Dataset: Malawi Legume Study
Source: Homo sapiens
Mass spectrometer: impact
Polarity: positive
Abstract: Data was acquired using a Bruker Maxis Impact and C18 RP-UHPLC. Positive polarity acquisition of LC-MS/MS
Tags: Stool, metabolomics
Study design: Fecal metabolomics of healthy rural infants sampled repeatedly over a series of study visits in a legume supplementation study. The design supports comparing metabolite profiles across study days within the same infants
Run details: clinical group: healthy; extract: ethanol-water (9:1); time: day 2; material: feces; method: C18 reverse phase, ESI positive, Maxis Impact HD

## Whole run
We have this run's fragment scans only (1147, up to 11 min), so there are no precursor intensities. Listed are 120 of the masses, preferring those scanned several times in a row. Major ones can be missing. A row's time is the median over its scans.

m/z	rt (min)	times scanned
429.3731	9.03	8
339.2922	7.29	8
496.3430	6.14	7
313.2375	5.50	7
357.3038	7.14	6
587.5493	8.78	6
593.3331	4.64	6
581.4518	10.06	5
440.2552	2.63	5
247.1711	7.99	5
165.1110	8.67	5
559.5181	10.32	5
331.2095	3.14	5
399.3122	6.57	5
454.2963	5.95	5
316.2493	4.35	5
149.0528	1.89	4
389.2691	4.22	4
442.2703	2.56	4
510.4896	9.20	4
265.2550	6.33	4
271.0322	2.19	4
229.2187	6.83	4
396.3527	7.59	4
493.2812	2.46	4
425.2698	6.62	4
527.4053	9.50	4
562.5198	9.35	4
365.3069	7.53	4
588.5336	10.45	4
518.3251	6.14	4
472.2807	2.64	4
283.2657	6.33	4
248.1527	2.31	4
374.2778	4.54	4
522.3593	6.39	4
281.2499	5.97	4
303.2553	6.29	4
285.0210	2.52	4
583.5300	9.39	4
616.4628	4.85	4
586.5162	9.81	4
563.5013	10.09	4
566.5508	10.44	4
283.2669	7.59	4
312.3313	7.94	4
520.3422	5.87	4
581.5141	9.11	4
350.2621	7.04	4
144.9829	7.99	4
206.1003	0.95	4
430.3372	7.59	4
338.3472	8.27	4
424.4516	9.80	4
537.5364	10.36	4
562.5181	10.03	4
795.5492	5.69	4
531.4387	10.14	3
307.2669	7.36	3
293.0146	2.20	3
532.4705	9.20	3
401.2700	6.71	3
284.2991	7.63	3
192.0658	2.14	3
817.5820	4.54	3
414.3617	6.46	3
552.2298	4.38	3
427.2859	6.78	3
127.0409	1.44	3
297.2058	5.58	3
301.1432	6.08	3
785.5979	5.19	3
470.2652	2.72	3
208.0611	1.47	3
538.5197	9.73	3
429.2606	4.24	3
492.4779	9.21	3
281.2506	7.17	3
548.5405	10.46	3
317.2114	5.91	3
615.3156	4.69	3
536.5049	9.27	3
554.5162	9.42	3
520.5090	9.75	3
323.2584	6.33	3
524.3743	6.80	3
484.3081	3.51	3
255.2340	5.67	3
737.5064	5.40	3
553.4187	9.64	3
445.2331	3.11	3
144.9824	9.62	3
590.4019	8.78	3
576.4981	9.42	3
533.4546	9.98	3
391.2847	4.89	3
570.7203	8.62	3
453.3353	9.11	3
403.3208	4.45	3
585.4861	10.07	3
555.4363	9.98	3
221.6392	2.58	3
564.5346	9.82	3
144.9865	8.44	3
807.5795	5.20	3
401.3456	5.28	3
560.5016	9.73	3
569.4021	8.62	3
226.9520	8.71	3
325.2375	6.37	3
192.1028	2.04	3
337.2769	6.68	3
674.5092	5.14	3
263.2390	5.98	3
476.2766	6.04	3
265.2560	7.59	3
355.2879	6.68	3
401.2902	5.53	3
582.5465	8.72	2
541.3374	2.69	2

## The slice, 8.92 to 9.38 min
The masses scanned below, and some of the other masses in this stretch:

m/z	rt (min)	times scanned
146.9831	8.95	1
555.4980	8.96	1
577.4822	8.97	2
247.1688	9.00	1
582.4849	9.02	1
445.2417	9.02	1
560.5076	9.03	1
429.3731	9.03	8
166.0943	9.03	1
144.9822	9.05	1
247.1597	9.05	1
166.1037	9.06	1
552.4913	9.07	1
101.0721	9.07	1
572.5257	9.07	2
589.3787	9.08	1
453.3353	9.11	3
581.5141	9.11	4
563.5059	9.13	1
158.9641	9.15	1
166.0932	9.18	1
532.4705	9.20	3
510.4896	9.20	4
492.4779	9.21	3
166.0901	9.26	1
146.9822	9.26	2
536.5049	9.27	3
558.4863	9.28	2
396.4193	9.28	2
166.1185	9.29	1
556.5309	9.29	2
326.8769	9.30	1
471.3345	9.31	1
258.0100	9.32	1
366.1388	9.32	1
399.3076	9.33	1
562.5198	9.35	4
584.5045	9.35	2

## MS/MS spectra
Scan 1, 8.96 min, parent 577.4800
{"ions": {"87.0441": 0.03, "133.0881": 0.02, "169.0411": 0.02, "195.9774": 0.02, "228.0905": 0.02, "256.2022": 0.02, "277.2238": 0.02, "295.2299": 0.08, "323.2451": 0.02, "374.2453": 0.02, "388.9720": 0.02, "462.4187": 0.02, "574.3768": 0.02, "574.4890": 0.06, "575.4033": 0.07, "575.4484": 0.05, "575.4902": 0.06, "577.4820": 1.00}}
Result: Tentative composition C34H66NaO5+. A better scan would help confirm this.

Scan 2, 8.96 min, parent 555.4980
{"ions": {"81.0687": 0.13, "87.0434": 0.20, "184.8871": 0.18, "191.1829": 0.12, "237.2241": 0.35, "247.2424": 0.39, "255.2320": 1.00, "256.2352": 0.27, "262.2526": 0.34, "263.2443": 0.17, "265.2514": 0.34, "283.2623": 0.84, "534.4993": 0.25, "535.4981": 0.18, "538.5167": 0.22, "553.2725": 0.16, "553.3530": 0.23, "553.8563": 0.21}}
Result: Tentative composition C34H67O5+. A better scan would help confirm this.
Annotated peaks: m/z 81.0687 C6H9+ | m/z 87.0434 C4H7O2+ | m/z 191.1829 C14H23+ | m/z 237.2241 C16H29O+ | m/z 247.2424 C18H31+ | m/z 255.2320 C16H31O2+ | m/z 283.2623 C18H35O2+
Chance of each structure for C34H66O5 [M+H]+: 11-(11-hydroxyhexadecanoyloxy)octadecanoic acid, CCCCCCCC(CCCCCCCCCC(=O)O)OC(=O)CCCCCCCCCC(O)CCCCC (0.11) | not listed (0.89)

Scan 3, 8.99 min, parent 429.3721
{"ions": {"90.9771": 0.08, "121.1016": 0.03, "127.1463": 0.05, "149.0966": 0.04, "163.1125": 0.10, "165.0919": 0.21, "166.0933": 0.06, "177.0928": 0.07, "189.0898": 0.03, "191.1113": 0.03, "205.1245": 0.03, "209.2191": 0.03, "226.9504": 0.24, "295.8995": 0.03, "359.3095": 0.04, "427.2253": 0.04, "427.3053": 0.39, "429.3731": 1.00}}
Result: Composition C29H49O2+; not identified further. A better scan would help confirm this.

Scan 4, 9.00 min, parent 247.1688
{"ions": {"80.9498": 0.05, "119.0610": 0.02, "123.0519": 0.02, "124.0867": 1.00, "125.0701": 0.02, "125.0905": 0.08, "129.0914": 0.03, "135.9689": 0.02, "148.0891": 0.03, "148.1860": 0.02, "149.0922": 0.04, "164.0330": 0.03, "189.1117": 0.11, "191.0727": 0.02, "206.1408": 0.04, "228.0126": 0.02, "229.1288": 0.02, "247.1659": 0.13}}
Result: Tentative composition C12H19N6+. A better scan would help confirm this.
Annotated peaks: m/z 124.0867 C6H10N3+ | m/z 247.1659 C12H19N6+ precursor

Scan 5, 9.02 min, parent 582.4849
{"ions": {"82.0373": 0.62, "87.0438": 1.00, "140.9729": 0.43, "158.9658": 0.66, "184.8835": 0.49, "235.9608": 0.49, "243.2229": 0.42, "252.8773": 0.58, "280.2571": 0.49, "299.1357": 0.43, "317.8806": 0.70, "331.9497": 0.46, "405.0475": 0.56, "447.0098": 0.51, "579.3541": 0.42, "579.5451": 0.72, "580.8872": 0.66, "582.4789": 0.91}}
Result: Tentative composition C36H65NNaO3+. Another ion of the same compound would help confirm this.

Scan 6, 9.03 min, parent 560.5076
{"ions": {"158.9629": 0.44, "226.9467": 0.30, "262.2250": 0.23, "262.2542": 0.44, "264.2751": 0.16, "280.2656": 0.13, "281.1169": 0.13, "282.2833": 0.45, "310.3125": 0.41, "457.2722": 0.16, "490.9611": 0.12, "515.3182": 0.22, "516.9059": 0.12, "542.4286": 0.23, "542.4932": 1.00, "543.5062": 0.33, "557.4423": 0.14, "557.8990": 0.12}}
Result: Tentative composition C36H66NO3+.

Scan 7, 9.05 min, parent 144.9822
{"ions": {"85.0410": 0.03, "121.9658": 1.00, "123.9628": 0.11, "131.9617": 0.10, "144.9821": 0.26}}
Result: Reads as inorganic or metal-containing ion.

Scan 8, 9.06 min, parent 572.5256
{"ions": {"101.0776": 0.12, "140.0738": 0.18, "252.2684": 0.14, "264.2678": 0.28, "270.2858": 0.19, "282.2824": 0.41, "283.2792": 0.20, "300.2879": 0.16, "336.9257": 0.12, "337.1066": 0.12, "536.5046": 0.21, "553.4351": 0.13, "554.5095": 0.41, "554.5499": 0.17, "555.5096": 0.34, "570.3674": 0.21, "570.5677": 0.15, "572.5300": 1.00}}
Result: Composition C34H70NO5+; not identified further. A better scan would help confirm this.

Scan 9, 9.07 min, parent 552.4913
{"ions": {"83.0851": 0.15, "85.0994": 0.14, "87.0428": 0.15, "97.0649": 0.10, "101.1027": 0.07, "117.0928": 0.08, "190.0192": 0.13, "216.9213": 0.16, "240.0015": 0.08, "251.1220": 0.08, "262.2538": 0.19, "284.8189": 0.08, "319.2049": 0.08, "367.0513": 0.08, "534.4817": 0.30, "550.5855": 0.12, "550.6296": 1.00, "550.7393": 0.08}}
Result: Mass differences fit H2O to 534.4817. Small ions: 83.0851 C6H11+.

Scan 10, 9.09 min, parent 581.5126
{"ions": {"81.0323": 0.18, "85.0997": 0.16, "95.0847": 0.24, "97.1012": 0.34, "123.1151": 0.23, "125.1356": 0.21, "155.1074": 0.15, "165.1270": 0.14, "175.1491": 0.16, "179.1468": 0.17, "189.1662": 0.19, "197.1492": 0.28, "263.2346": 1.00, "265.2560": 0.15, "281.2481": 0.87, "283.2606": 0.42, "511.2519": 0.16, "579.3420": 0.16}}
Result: Tentative composition C36H69O5+. A better scan would help confirm this.

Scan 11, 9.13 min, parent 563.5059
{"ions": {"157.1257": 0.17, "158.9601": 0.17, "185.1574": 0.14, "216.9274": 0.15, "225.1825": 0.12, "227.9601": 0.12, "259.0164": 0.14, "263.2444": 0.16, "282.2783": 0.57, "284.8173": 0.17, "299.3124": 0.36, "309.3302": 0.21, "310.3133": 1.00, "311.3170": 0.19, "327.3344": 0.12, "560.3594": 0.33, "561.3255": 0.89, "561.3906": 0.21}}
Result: Tentative composition C36H67O4+. A better scan would help confirm this. Much of the strong signal is not assigned to this ion.

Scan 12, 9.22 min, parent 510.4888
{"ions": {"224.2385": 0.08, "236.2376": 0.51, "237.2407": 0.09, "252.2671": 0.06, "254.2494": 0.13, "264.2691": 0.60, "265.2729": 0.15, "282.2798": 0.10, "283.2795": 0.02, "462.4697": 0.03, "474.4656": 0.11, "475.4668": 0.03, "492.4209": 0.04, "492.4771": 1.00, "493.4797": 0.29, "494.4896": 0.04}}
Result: Lipid: Cer 32:1;O2 (C32H63NO3, [M+H]+).
Annotated peaks: m/z 224.2385 C15H30N+ | m/z 236.2376 C16H30N+ | m/z 254.2494 C16H32NO+ | m/z 264.2691 C18H34N+ | m/z 282.2798 C18H36NO+ | m/z 474.4656 C32H60NO+ (2 H2O lost) | m/z 492.4771 C32H62NO2+ (H2O lost)

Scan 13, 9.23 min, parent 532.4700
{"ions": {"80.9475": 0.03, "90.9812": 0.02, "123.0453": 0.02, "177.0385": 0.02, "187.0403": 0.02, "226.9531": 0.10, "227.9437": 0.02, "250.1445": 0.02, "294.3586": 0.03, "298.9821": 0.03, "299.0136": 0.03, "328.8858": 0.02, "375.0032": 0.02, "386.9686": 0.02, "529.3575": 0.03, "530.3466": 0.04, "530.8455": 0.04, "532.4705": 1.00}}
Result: Comes out with scan 12, and the two masses fit one molecule, C32H63NO3, as [M+H]+ there and [M+Na]+ here. The ion is then C32H63NNaO3+.

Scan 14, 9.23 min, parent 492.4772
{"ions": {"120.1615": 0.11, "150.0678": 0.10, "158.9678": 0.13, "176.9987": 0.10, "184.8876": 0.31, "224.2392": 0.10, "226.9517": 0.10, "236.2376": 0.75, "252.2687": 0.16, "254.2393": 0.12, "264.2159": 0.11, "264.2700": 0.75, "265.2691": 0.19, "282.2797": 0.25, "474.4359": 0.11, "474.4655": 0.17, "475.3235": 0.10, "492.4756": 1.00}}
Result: Comes out with scan 12, and together they fit one molecule, C32H63NO3, as [M+H]+ there and [M+H-H2O]+ here. That would make the ion C32H62NO2+.

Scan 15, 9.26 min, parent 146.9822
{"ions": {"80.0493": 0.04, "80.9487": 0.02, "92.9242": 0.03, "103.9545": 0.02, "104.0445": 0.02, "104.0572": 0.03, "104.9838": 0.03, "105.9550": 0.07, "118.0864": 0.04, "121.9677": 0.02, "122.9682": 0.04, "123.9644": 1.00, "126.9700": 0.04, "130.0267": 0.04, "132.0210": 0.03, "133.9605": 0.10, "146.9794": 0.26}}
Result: Reads as inorganic or metal-containing ion.

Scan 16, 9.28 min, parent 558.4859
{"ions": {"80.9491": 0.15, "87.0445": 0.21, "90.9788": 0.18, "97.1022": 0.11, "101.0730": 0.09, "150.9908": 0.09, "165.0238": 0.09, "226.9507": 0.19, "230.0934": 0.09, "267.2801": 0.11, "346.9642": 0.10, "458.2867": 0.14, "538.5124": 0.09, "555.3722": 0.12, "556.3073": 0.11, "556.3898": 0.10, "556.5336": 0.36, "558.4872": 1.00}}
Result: Composition C34H65NNaO3+; not identified further. Another ion of the same compound would help confirm this.

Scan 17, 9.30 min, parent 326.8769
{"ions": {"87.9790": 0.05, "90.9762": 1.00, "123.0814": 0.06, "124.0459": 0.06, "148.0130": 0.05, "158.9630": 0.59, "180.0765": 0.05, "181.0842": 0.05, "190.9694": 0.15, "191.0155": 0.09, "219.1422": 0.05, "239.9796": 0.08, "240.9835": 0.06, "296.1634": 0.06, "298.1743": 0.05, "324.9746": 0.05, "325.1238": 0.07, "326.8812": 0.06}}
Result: Reads as salt cluster ion (C2H4O4Cl2F3Na3K+). A better scan would help confirm this.

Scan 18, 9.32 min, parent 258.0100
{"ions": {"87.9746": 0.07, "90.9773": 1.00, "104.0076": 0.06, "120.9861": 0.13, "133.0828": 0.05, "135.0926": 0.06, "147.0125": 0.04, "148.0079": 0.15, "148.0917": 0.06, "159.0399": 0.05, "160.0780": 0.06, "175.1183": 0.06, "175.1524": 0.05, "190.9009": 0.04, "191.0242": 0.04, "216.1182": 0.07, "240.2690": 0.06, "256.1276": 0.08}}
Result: Reads as inorganic or metal-containing ion.

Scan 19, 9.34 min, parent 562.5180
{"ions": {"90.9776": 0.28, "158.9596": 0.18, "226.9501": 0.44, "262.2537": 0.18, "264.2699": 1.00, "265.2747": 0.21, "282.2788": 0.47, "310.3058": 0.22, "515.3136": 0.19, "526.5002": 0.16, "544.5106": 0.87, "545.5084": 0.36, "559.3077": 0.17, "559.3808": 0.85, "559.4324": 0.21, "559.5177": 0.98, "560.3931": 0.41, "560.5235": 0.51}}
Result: A weak lead: Cer 36:3;O2, C36H67NO3, [M+H]+. Much of the strong signal is not assigned to this ion.

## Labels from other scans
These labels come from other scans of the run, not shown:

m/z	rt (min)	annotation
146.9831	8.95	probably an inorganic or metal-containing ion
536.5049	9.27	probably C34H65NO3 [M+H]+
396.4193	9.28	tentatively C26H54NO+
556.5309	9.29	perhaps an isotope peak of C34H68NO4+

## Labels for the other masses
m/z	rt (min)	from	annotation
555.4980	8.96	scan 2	tentatively C34H67O5+
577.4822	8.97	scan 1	tentatively C34H66NaO5+
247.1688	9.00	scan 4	tentatively C12H19N6+
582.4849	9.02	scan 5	tentatively C36H65NNaO3+
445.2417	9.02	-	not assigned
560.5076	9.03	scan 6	tentatively C36H66NO3+
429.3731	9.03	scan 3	probably C29H49O2+
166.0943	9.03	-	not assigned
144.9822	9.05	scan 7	probably an inorganic or metal-containing ion
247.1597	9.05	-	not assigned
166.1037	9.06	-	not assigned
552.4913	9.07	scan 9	not assigned
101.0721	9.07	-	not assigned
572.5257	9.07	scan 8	probably C34H70NO5+
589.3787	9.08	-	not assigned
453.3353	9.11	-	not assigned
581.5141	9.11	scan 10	tentatively C36H69O5+
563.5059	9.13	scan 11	tentatively C36H67O4+ (the spectrum may be mixed)
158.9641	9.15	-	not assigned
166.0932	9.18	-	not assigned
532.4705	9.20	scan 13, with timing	probably [M+Na]+ of the molecule that gives 510.4896 (Cer 32:1;O2)
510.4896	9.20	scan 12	Cer 32:1;O2, C32H63NO3 [M+H]+
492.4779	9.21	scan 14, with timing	probably [M+H-H2O]+ of the molecule that gives 510.4896 (Cer 32:1;O2)
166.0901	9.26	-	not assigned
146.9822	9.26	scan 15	probably an inorganic or metal-containing ion
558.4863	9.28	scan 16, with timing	probably [M+Na]+ of the molecule that gives 536.5049 (C34H65NO3)
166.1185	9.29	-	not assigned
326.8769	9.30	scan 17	probably a salt cluster ion
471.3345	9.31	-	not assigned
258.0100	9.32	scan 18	probably an inorganic or metal-containing ion
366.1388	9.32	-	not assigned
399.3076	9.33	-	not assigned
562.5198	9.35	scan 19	tentatively Cer 36:3;O2, C36H67NO3 [M+H]+ (the spectrum may be mixed)
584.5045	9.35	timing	probably [M+Na]+ of the molecule that gives 562.5198 (tentatively Cer 36:3;O2)

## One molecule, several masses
- At 9.20 min, 3 masses probably come from one molecule, Cer 32:1;O2 (C32H63NO3): 510.4896 [M+H]+, 532.4705 [M+Na]+ and 492.4779 [M+H-H2O]+.
- At 9.27 min, 2 masses probably come from one molecule, C34H65NO3: 536.5049 [M+H]+ and 558.4863 [M+Na]+.
- At 9.35 min, 2 masses probably come from one molecule, tentatively Cer 36:3;O2 (C36H67NO3): 562.5198 [M+H]+ and 584.5045 [M+Na]+.